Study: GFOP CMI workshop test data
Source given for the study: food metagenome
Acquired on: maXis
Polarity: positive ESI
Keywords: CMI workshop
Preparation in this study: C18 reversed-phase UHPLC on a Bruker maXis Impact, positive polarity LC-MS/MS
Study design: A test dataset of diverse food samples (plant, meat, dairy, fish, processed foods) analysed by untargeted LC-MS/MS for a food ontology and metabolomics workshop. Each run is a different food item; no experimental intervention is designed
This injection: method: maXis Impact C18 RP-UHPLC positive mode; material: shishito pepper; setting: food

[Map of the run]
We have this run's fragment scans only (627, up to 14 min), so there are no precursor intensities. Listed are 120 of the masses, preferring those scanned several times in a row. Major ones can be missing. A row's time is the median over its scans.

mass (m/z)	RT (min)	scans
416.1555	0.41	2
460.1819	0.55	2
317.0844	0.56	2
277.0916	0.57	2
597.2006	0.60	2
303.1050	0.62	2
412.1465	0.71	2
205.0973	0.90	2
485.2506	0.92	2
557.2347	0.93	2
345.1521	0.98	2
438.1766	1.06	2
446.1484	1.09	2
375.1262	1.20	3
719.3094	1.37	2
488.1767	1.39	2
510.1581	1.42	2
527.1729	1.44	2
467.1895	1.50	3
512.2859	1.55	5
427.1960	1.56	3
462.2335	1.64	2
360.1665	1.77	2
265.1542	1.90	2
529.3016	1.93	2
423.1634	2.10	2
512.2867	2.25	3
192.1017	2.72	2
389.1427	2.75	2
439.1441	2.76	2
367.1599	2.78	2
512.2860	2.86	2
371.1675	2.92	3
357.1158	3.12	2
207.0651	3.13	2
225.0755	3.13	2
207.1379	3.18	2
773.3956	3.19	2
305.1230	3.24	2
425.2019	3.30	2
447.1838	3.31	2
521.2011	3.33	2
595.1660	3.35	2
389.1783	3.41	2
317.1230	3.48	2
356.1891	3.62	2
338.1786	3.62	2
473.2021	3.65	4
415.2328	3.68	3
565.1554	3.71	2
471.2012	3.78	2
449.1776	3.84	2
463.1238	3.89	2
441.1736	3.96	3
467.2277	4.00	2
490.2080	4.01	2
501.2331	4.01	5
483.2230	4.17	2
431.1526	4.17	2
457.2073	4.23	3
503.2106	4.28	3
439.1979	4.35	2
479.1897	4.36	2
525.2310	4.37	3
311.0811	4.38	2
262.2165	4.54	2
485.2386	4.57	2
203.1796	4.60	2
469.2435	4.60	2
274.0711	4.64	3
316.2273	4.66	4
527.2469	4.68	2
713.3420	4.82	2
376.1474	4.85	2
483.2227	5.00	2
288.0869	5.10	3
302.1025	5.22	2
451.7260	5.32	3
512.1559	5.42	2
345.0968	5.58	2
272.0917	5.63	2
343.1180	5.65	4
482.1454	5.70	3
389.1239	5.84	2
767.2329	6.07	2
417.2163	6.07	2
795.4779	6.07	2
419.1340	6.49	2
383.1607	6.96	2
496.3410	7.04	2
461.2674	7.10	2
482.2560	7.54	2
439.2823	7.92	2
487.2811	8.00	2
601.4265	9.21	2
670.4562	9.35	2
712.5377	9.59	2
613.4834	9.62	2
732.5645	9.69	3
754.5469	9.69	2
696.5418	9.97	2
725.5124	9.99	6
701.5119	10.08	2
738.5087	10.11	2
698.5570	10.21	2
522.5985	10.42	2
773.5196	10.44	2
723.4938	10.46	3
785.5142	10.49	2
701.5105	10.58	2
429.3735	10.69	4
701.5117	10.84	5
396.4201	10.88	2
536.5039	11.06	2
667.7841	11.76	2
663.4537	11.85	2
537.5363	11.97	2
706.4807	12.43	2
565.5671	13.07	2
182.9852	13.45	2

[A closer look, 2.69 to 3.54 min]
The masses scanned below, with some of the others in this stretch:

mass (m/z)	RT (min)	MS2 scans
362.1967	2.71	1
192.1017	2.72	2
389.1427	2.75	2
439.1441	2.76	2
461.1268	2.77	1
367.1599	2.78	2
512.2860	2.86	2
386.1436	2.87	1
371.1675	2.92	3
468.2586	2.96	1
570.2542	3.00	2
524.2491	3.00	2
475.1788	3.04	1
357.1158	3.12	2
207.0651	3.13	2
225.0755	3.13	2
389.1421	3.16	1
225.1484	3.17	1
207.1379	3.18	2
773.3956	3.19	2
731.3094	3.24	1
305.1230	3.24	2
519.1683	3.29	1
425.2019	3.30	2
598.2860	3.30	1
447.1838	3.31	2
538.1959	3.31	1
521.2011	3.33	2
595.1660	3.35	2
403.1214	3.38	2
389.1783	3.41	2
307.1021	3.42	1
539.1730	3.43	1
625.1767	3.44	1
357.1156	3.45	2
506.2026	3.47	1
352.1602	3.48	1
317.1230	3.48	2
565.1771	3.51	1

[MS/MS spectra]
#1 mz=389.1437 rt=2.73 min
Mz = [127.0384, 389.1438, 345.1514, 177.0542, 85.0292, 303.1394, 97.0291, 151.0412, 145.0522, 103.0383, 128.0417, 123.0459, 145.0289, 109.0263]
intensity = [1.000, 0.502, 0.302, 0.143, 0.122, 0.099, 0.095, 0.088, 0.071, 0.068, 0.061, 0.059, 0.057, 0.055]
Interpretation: Ion C15H26NaO10+, likely [M+Na]+ of C15H26O10; structure open. This ion alone may not settle the call. Confidence 0.81.
Fragment ions:
  m/z 389.1438 C15H26NaO10+ (precursor)
  m/z 345.1514 C14H26NaO8+ loss of CO2
  m/z 177.0542 C10H9O3+
  m/z 145.0289 C9H5O2+
  m/z 127.0384 C6H7O3+
  m/z 109.0263 C4H6NaO2+
  m/z 103.0383 C4H7O3+
  m/z 97.0291 C5H5O2+
  m/z 85.0292 C4H5O2+

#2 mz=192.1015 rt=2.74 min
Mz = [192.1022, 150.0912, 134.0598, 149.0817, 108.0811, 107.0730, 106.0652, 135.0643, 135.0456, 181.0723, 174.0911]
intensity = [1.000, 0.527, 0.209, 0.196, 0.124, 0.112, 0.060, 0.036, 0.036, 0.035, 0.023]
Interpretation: The ion is C11H14NO2+. Confidence 1.00. Class: Pyridines and derivatives.
Fragment ions:
  m/z 192.1022 C11H14NO2+ (precursor)
  m/z 174.0911 C11H12NO+ loss of H2O
  m/z 150.0912 C9H12NO+ loss of C2H2O
  m/z 134.0598 C8H8NO+ loss of C3H6O
  m/z 108.0811 C7H10N+ loss of C4H4O2
  m/z 107.0730 C7H9N+•
  m/z 106.0652 C7H8N+ loss of C4H6O2

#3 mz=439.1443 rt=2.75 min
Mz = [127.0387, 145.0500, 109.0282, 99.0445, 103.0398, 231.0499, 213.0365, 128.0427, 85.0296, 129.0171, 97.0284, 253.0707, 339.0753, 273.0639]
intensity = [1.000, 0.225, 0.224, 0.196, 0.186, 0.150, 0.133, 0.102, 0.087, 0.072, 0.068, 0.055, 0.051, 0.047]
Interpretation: Ion C17H27O13+, likely [M+H]+ of C17H26O13; structure open. Confidence 0.82. Class: Saccharolipids.
Fragment ions:
  m/z 231.0499 C9H11O7+
  m/z 145.0500 C6H9O4+
  m/z 127.0387 C6H7O3+
  m/z 109.0282 C6H5O2+
  m/z 103.0398 C4H7O3+
  m/z 99.0445 C5H7O2+
  m/z 97.0284 C5H5O2+

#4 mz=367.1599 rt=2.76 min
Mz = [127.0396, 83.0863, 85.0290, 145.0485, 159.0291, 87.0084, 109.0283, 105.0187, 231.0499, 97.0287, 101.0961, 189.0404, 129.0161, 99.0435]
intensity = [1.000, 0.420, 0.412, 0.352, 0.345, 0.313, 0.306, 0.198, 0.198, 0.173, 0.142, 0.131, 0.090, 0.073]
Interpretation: Appears at about the same time as scan 1, and the two masses fit one molecule, C15H26O10, as [M+Na]+ there and [M+H]+ here. So this ion is probably C15H27O10+.
Fragment ions:
  m/z 189.0404 C7H9O6+
  m/z 159.0291 C6H7O5+
  m/z 127.0396 C6H7O3+
  m/z 109.0283 C6H5O2+
  m/z 105.0187 C3H5O4+
  m/z 101.0961 C6H13O+
  m/z 99.0435 C5H7O2+
  m/z 97.0287 C5H5O2+
  m/z 87.0084 C3H3O3+
  m/z 85.0290 C4H5O2+
  m/z 83.0863 C6H11+

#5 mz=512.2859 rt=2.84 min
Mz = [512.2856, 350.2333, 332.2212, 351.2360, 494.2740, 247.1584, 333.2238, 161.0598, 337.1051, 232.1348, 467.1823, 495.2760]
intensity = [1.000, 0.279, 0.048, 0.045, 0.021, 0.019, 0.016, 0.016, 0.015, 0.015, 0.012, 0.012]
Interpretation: Ion C26H42NO9+, likely [M+H]+ of C26H41NO9; structure open. Confidence 0.79.
Fragment ions:
  m/z 512.2856 C26H42NO9+ (precursor)
  m/z 494.2740 C26H40NO8+ loss of H2O
  m/z 350.2333 C20H32NO4+
  m/z 332.2212 C20H30NO3+
  m/z 161.0598 C10H9O2+

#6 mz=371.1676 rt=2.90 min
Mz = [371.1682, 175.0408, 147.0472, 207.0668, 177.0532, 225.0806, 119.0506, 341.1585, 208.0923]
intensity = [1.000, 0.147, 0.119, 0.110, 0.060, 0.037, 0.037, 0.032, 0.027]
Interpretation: Tentative composition C16H28NaO8+. This scan alone may not settle the call.

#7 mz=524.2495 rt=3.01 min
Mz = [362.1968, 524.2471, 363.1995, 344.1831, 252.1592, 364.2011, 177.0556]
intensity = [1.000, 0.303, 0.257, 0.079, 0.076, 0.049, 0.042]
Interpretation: Ion C26H38NO10+, likely [M+H]+ of C26H37NO10; structure open. Confidence 0.86.
Fragment ions:
  m/z 524.2471 C26H38NO10+ (precursor)
  m/z 362.1968 C20H28NO5+
  m/z 252.1592 C14H22NO3+
  m/z 177.0556 C10H9O3+

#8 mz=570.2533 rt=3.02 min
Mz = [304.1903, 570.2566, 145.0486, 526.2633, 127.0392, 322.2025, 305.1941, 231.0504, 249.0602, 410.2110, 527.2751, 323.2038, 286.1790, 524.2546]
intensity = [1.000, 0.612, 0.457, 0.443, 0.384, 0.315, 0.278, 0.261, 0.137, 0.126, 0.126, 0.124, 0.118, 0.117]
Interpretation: Mass differences fit CO2 to 526.2633. Fragments with one fitting formula: 127.0392 C6H7O3+.

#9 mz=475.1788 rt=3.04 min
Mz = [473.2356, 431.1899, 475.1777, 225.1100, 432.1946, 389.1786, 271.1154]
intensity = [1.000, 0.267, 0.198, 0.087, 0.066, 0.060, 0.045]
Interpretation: Tentative composition C19H32NaO12+. Much of the strong signal is not assigned to this ion.

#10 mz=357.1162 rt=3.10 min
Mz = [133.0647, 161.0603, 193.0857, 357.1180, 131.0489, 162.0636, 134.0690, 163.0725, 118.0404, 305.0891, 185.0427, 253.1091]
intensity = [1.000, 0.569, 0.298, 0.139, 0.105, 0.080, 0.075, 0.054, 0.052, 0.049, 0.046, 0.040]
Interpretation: Ion C14H22NaO9+, likely [M+Na]+ of C14H22O9; structure open. This scan alone may not settle the call. Confidence 0.80.
Fragment ions:
  m/z 357.1180 C14H22NaO9+ (precursor)
  m/z 193.0857 C11H13O3+
  m/z 185.0427 C6H10NaO5+
  m/z 163.0725 C8H12NaO2+
  m/z 161.0603 C10H9O2+
  m/z 133.0647 C9H9O+
  m/z 131.0489 C9H7O+

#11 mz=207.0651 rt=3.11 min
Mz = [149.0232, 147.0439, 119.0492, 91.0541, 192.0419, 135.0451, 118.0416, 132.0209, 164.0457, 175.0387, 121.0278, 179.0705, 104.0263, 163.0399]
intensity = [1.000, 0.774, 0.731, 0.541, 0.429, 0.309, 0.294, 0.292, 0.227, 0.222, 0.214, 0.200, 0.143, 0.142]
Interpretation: The ion is C11H11O4+. Confidence 1.00. Class: Cinnamic acids and derivatives.
Fragment ions:
  m/z 192.0419 C10H8O4+•
  m/z 179.0705 C10H11O3+ loss of CO
  m/z 175.0387 C10H7O3+ loss of CH4O
  m/z 163.0399 C9H7O3+ loss of C2H4O
  m/z 149.0232 C8H5O3+ loss of C3H6O
  m/z 147.0439 C9H7O2+ loss of C2H4O2
  m/z 135.0451 C8H7O2+ loss of C3H4O2
  m/z 121.0278 C7H5O2+ loss of C4H6O2
  m/z 119.0492 C8H7O+ loss of C3H4O3
  m/z 118.0416 C8H6O+•
  m/z 104.0263 C7H4O+•
  m/z 91.0541 C7H7+

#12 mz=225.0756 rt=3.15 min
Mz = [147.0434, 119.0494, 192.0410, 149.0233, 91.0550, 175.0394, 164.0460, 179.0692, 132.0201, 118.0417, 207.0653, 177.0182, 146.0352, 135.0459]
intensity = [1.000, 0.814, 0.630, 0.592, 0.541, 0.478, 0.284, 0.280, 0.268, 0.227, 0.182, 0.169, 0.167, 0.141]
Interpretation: [M+H]+ of C11H12O5; probably Sinapic acid, COc1cc(C=CC(=O)O)cc(OC)c1O or a near isomer. Confidence 0.72. Class: Cinnamic acids and derivatives.
Fragment ions:
  m/z 207.0653 C11H11O4+ loss of H2O
  m/z 192.0410 C10H8O4+•
  m/z 177.0182 C9H5O4+
  m/z 175.0394 C10H7O3+
  m/z 164.0460 C9H8O3+•
  m/z 149.0233 C8H5O3+ loss of C3H8O2
  m/z 147.0434 C9H7O2+ loss of C2H6O3
  m/z 119.0494 C8H7O+
  m/z 118.0417 C8H6O+•
  m/z 91.0550 C7H7+
Ranked candidates for C11H12O5 [M+H]+:
  Sinapic acid, COc1cc(C=CC(=O)O)cc(OC)c1O: 28%
  3-(3-hydroxy-4,5-dimethoxyphenyl)prop-2-enoic acid, COc1cc(C=CC(=O)O)cc(O)c1OC: 8%
  something else: 64%

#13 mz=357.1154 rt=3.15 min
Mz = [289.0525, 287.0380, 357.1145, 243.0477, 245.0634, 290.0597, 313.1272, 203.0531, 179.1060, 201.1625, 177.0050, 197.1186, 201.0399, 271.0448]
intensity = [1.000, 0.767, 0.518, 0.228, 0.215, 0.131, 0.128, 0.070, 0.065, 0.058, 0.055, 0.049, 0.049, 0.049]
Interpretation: Ion C14H22NaO9+, likely [M+Na]+ of C14H22O9; structure open. Confidence 0.84.
Fragment ions:
  m/z 357.1145 C14H22NaO9+ (precursor)
  m/z 313.1272 C13H22NaO7+ loss of CO2
  m/z 289.0525 C9H14NaO9+ loss of C5H8
  m/z 287.0380 C9H12NaO9+ loss of C5H10
  m/z 245.0634 C8H14NaO7+
  m/z 243.0477 C8H12NaO7+
  m/z 203.0531 C6H12NaO6+
  m/z 201.0399 C8H9O6+
  m/z 179.1060 C11H15O2+
Ranked candidates for C14H22O9 [M+Na]+:
  C=CC(C)(C)OC1OC(COC(=O)CC(=O)O)C(O)C(O)C1O (in silico): 9%
  CC(C)=CCOC1OC(COC(=O)CC(=O)O)C(O)C(O)C1O (in silico): 3%
  something else: 88%

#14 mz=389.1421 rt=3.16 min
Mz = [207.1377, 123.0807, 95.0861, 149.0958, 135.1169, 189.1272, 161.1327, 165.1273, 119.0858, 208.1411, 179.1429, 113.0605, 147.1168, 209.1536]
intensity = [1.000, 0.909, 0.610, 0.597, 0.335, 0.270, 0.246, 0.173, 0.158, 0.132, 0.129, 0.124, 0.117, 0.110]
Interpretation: Tentative formulas, best first: C21H25O5S+ 0.48; C15H26NaO10+ 0.39. Fragments with one fitting formula: 161.1327 C12H17+, 147.1168 C11H15+, 135.1169 C10H15+, 123.0807 C8H11O+, 119.0858 C9H11+, 113.0605 C6H9O2+, 95.0861 C7H11+.

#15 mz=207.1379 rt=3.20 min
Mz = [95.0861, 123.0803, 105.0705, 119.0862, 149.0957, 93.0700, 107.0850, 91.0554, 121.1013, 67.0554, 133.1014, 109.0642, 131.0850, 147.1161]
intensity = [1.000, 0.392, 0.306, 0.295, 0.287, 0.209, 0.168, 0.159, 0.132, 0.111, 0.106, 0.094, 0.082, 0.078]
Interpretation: The ion is C13H19O2+. Confidence 1.00.
Fragment ions:
  m/z 149.0957 C10H13O+ loss of C3H6O
  m/z 147.1161 C11H15+ loss of C2H4O2
  m/z 133.1014 C10H13+ loss of C3H6O2
  m/z 131.0850 C10H11+ loss of C3H8O2
  m/z 123.0803 C8H11O+ loss of C5H8O
  m/z 121.1013 C9H13+ loss of C4H6O2
  m/z 119.0862 C9H11+ loss of C4H8O2
  m/z 109.0642 C7H9O+ loss of C6H10O
  m/z 107.0850 C8H11+
  m/z 105.0705 C8H9+
  m/z 95.0861 C7H11+
  m/z 93.0700 C7H9+

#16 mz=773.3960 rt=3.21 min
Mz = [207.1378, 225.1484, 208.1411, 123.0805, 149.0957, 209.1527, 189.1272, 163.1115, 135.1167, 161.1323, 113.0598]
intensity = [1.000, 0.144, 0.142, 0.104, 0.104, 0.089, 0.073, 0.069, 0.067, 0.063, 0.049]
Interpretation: The ion is C38H61O16+. Confidence 0.98.
Fragment ions:
  m/z 225.1484 C13H21O3+
  m/z 207.1378 C13H19O2+
  m/z 189.1272 C13H17O+
  m/z 163.1115 C11H15O+
  m/z 161.1323 C12H17+
  m/z 149.0957 C10H13O+
  m/z 135.1167 C10H15+
  m/z 123.0805 C8H11O+
  m/z 113.0598 C6H9O2+
Ranked candidates for C19H30O8 [2M+H]+:
  CC1=C(C=CC(C)O)C(C)(C)CC(OC2OC(CO)C(O)C(O)C2O)C1=O (in silico): 13%
  Apocynoside I, CC(O)C=CC1C(COC2OC(CO)C(O)C(O)C2O)=CC(=O)CC1(C)C: 5%
  CC1=CC(=O)CC(C)(C)C1=CC(O)C(C)OC1OC(CO)C(O)C(O)C1O: 4%
  CC1=C(C=CC(C)OC2OC(CO)C(O)C(O)C2O)C(C)(C)CC(O)C1=O: 4%
  something else: 74%

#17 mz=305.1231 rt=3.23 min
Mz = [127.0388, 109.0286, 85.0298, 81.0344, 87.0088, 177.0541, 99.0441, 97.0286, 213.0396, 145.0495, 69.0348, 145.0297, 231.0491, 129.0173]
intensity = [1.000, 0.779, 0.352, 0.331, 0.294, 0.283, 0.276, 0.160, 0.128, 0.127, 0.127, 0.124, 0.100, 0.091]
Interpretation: The ion is C13H21O8+. Confidence 0.99.
Fragment ions:
  m/z 231.0491 C9H11O7+ loss of C4H10O
  m/z 177.0541 C10H9O3+
  m/z 145.0495 C6H9O4+
  m/z 127.0388 C6H7O3+
  m/z 109.0286 C6H5O2+
  m/z 99.0441 C5H7O2+
  m/z 97.0286 C5H5O2+
  m/z 81.0344 C5H5O+

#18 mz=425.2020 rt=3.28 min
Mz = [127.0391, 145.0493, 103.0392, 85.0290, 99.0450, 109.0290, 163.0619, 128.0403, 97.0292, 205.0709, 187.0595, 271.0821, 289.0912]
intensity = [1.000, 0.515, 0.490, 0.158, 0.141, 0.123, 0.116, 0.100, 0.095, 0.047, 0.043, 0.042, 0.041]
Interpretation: Ion C18H33O11+, likely [M+H]+ of C18H32O11; structure open. Confidence 0.94. Class: Saccharolipids.
Fragment ions:
  m/z 205.0709 C8H13O6+
  m/z 187.0595 C8H11O5+
  m/z 145.0493 C6H9O4+
  m/z 127.0391 C6H7O3+
  m/z 109.0290 C6H5O2+
  m/z 103.0392 C4H7O3+
  m/z 99.0450 C5H7O2+
  m/z 97.0292 C5H5O2+
  m/z 85.0290 C4H5O2+

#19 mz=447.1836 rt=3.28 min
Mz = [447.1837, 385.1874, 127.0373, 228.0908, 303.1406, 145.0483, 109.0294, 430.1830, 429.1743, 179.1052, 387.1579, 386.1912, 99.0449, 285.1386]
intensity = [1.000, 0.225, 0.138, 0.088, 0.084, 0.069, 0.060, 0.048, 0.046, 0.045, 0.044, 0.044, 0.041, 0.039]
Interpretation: Comes out with scan 18, and the two masses fit one molecule, C18H32O11, as [M+H]+ there and [M+Na]+ here. That would make the ion C18H32NaO11+.
Fragment ions:
  m/z 429.1743 C18H30NaO10+ loss of H2O
  m/z 303.1406 C12H24NaO7+
  m/z 179.1052 C9H16NaO2+
  m/z 145.0483 C4H10NaO4+
  m/z 127.0373 C4H8NaO3+
  m/z 109.0294 C6H5O2+
  m/z 99.0449 C5H7O2+

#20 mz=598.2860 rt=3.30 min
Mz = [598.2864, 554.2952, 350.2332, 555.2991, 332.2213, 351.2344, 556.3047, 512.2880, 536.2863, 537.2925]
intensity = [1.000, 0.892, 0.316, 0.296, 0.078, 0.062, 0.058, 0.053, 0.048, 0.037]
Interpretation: Tentative composition C29H44NO12+. Confidence 0.59.
Fragment ions:
  m/z 598.2864 C29H44NO12+ (precursor)
  m/z 554.2952 C28H44NO10+ loss of CO2
  m/z 536.2863 C28H42NO9+ loss of CH2O3
  m/z 512.2880 C26H42NO9+ loss of C3H2O3
  m/z 350.2332 C20H32NO4+
  m/z 332.2213 C20H30NO3+

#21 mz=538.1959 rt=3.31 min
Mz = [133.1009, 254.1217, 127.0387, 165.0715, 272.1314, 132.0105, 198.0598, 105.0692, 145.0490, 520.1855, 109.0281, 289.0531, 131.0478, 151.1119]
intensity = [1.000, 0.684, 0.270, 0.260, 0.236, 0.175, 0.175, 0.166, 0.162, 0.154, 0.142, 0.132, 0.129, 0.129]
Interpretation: Tentative composition C22H36NO12S+. Confidence 0.79.
Fragment ions:
  m/z 520.1855 C22H34NO11S+ loss of H2O
  m/z 289.0531 C15H13O4S+
  m/z 272.1314 C13H22NO3S+
  m/z 254.1217 C13H20NO2S+
  m/z 151.1119 C10H15O+
  m/z 145.0490 C6H9O4+
  m/z 133.1009 C10H13+
  m/z 127.0387 C6H7O3+
  m/z 109.0281 C6H5O2+
  m/z 105.0692 C8H9+

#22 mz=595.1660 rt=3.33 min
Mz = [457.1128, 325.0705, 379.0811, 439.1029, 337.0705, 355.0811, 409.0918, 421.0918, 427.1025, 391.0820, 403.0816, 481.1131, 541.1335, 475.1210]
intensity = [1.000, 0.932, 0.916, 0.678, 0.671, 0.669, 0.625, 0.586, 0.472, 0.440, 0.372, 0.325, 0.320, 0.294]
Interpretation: Neutral formula C27H30O15 ([M+H]+); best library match Vicenin 2, SMILES O=c1cc(-c2ccc(O)cc2)oc2c(C3OC(CO)C(O)C(O)C3O)c(O)c(C3OC(CO)C(O)C(O)C3O)c(O)c12. Could also be 5,7-dihydroxy-3-(4-hydroxyphenyl)-6,8-bis[3,4,5-trihydroxy-6-(hydroxymethyl)oxan-2-yl]chromen-4-one (O=c1c(-c2ccc(O)cc2)coc2c(C3OC(CO)C(O)C(O)C3O)c(O)c(C3OC(CO)C(O)C(O)C3O)c(O)c12). (Phenylpropanoids and polyketides > Flavonoids).
Fragment ions:
  m/z 541.1335 C27H25O12+ loss of 3 H2O
  m/z 481.1131 C25H21O10+
  m/z 457.1128 C23H21O10+
  m/z 427.1025 C22H19O9+
  m/z 355.0811 C19H15O7+
  m/z 337.0705 C19H13O6+
  m/z 325.0705 C18H13O6+

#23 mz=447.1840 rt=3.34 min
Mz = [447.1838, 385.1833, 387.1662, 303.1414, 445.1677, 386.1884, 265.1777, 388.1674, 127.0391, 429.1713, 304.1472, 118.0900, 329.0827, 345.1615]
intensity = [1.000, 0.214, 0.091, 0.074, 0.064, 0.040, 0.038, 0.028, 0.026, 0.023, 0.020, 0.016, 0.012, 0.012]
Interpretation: Appears at about the same time as scan 18, and together they fit one molecule, C18H32O11, as [M+H]+ there and [M+Na]+ here. So this ion is probably C18H32NaO11+.
Fragment ions:
  m/z 447.1838 C18H32NaO11+ (precursor)
  m/z 387.1662 C18H27O9+
  m/z 385.1833 C17H30NaO8+ loss of CH2O3
  m/z 303.1414 C12H24NaO7+
  m/z 265.1777 C14H26NaO3+
  m/z 127.0391 C6H7O3+

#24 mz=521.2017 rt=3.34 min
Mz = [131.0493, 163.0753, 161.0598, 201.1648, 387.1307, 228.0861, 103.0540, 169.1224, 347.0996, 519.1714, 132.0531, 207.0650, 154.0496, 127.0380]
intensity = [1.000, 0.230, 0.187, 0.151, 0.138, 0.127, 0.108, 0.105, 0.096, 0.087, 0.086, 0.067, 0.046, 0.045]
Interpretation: Ion C26H33O11+, likely [M+H]+ of C26H32O11; structure open. Confidence 0.75.
Fragment ions:
  m/z 207.0650 C11H11O4+
  m/z 201.1648 C15H21+
  m/z 169.1224 C10H17O2+
  m/z 163.0753 C10H11O2+
  m/z 161.0598 C10H9O2+
  m/z 131.0493 C9H7O+
  m/z 103.0540 C8H7+

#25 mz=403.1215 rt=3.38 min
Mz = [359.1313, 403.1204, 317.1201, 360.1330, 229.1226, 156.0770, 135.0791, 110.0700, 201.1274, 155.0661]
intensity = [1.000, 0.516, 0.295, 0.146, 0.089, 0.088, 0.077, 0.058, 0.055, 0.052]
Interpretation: Ion C15H24NaO11+, likely [M+Na]+ of C15H24O11; structure open. Confidence 0.91.
Fragment ions:
  m/z 403.1204 C15H24NaO11+ (precursor)
  m/z 359.1313 C14H24NaO9+ loss of CO2
  m/z 317.1201 C12H22NaO8+ loss of C3H2O3
  m/z 135.0791 C7H12NaO+

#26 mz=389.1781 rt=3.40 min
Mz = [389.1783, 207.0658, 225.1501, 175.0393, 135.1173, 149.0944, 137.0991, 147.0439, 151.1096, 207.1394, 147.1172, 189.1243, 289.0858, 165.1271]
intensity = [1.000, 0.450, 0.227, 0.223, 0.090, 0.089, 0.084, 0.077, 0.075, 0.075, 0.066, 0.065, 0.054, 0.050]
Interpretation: Fragments with one fitting formula: 147.1172 C11H15+, 135.1173 C10H15+.

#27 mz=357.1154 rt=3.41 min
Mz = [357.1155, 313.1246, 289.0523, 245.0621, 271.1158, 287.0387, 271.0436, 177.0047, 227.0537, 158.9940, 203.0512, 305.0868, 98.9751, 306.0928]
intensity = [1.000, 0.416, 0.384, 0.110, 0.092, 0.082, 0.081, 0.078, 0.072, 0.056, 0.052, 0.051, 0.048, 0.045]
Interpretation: Ion C14H22NaO9+, likely [M+Na]+ of C14H22O9; structure open.

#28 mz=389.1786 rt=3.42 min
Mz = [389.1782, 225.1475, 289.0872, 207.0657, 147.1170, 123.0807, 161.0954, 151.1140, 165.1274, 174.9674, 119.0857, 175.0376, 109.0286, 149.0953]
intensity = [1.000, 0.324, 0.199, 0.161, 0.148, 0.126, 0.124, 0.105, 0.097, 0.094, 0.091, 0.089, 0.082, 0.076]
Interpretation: Fragments with one fitting formula: 165.1274 C11H17O+, 147.1170 C11H15+, 123.0807 C8H11O+, 119.0857 C9H11+, 109.0286 C6H5O2+.

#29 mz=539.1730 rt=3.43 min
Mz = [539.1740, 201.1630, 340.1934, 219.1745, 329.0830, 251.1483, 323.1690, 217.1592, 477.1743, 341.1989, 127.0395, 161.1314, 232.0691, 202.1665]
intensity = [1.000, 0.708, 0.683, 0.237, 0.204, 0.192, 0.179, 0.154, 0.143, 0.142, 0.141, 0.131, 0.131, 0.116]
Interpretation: Tentative composition C23H32NaO13+. The call may need more than this one scan. Confidence 0.71.
Fragment ions:
  m/z 539.1740 C23H32NaO13+ (precursor)
  m/z 477.1743 C22H30NaO10+ loss of CH2O3
  m/z 323.1690 C14H27O8+
  m/z 251.1483 C11H23O6+
  m/z 219.1745 C15H23O+
  m/z 217.1592 C15H21O+
  m/z 201.1630 C15H21+
  m/z 127.0395 C6H7O3+
Ranked candidates for C23H32O13 [M+Na]+:
  COc1cc(C=CCO)cc(OC)c1OC1OC(COC(=O)CC(C)(O)CC(=O)O)C(O)C(O)C1O: 28%
  something else: 72%

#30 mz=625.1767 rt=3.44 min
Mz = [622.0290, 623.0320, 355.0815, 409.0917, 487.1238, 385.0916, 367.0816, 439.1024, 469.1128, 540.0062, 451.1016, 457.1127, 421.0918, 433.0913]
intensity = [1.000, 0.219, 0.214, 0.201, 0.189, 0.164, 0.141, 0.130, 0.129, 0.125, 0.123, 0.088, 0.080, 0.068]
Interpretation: The ion is C28H33O16+. Much of the strong signal is not assigned to this ion.

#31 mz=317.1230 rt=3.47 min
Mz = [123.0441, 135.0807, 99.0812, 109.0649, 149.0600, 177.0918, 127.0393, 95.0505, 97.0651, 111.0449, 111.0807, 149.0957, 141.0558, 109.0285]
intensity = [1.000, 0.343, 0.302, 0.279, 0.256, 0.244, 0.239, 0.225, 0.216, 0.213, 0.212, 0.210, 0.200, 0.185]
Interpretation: Ion C14H21O8+, likely [M+H]+ of C14H20O8; structure open. Confidence 0.81.
Fragment ions:
  m/z 177.0918 C11H13O2+
  m/z 149.0957 C10H13O+
  m/z 149.0600 C9H9O2+
  m/z 135.0807 C9H11O+
  m/z 127.0393 C6H7O3+
  m/z 123.0441 C7H7O2+
  m/z 111.0807 C7H11O+
  m/z 111.0449 C6H7O2+
  m/z 109.0649 C7H9O+
  m/z 109.0285 C6H5O2+
  m/z 99.0812 C6H11O+
  m/z 97.0651 C6H9O+

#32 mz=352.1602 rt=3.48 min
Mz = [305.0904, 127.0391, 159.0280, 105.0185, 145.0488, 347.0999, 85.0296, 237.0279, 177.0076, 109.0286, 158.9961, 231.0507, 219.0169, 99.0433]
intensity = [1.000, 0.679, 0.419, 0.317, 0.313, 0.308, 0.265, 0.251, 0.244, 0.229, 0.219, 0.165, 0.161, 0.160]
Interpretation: Elutes with scan 27, and together they fit one molecule, C14H22O9, as [M+Na]+ there and [M+NH4]+ here. So this ion is probably C14H26NO9+.

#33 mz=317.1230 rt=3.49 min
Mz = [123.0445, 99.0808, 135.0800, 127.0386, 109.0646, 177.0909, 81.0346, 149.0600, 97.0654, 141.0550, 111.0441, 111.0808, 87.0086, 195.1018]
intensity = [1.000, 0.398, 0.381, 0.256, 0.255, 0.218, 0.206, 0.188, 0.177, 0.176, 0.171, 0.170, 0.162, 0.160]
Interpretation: Ion C14H21O8+, likely [M+H]+ of C14H20O8; structure open. Confidence 0.81.
Fragment ions:
  m/z 195.1018 C11H15O3+
  m/z 177.0909 C11H13O2+
  m/z 149.0600 C9H9O2+
  m/z 141.0550 C7H9O3+
  m/z 135.0800 C9H11O+
  m/z 127.0386 C6H7O3+
  m/z 123.0445 C7H7O2+
  m/z 111.0808 C7H11O+
  m/z 111.0441 C6H7O2+
  m/z 109.0646 C7H9O+
  m/z 99.0808 C6H11O+
  m/z 97.0654 C6H9O+
  m/z 87.0086 C3H3O3+

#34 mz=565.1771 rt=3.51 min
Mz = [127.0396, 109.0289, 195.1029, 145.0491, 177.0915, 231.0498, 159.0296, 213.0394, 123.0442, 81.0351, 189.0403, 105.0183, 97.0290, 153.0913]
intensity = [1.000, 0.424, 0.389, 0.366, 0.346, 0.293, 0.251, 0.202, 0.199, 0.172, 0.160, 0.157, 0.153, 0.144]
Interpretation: Fragments with one fitting formula: 127.0396 C6H7O3+, 123.0442 C7H7O2+, 109.0289 C6H5O2+, 105.0183 C3H5O4+, 97.0290 C5H5O2+.

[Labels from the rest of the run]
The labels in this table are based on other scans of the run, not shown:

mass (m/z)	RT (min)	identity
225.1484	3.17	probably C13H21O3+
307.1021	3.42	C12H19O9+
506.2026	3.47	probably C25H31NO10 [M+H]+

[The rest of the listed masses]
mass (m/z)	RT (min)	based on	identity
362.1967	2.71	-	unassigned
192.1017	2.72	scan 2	C11H14NO2+
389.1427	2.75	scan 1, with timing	probably [M+Na]+ of the molecule that gives 367.1599 (C15H26O10)
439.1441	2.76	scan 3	probably C17H26O13 [M+H]+
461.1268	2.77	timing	probably [M+Na]+ of the molecule that gives 439.1441 (C17H26O13)
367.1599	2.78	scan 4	probably C15H26O10 [M+H]+
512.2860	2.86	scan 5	probably C26H41NO9 [M+H]+
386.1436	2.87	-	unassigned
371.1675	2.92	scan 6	tentatively C16H28NaO8+
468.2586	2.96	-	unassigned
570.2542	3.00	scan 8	unassigned
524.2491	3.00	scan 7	probably C26H37NO10 [M+H]+
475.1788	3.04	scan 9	tentatively C19H32NaO12+ (the spectrum may be mixed)
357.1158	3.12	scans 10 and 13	probably C14H22O9 [M+Na]+
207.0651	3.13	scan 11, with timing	probably [M+H-H2O]+ of the molecule that gives 225.0755 (likely Sinapic acid or an isomer)
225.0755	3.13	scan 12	likely Sinapic acid or an isomer, C11H12O5 [M+H]+
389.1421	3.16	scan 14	unassigned
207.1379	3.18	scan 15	C13H19O2+
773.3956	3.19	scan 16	C38H61O16+
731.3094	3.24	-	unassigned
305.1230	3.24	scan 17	C13H21O8+
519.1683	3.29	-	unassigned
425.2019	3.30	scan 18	probably C18H32O11 [M+H]+
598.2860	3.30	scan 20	tentatively C29H44NO12+
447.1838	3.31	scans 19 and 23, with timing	probably [M+Na]+ of the molecule that gives 425.2019 (C18H32O11)
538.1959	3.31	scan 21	tentatively C22H36NO12S+
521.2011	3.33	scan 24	probably C26H32O11 [M+H]+
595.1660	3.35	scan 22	putatively Vicenin 2 or an isomer, C27H30O15 [M+H]+
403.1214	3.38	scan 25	probably C15H24O11 [M+Na]+
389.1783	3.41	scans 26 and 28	unassigned
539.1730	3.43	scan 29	tentatively C23H32NaO13+
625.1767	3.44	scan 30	probably C28H33O16+ (the spectrum may be mixed)
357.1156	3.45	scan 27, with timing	probably [M+Na]+ of the molecule that gives 352.1602 (C14H22O9)
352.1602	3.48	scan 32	probably C14H22O9 [M+NH4]+
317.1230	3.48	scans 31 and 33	probably C14H20O8 [M+H]+
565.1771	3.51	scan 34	unassigned

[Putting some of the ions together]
- At 2.76 min, 2 masses probably come from one molecule, C17H26O13: 439.1441 [M+H]+ and 461.1268 [M+Na]+.
- At 2.78 min, 2 masses probably come from one molecule, C15H26O10: 367.1599 [M+H]+ and 389.1427 [M+Na]+.
- At 3.13 min, 2 masses probably come from one molecule, likely Sinapic acid or an isomer (C11H12O5): 225.0755 [M+H]+ and 207.0651 [M+H-H2O]+.
- At 3.30 min, 2 masses probably come from one molecule, C18H32O11: 425.2019 [M+H]+ and 447.1838 [M+Na]+.
- At 3.48 min, 2 masses probably come from one molecule, C14H22O9: 352.1602 [M+NH4]+ and 357.1156 [M+Na]+.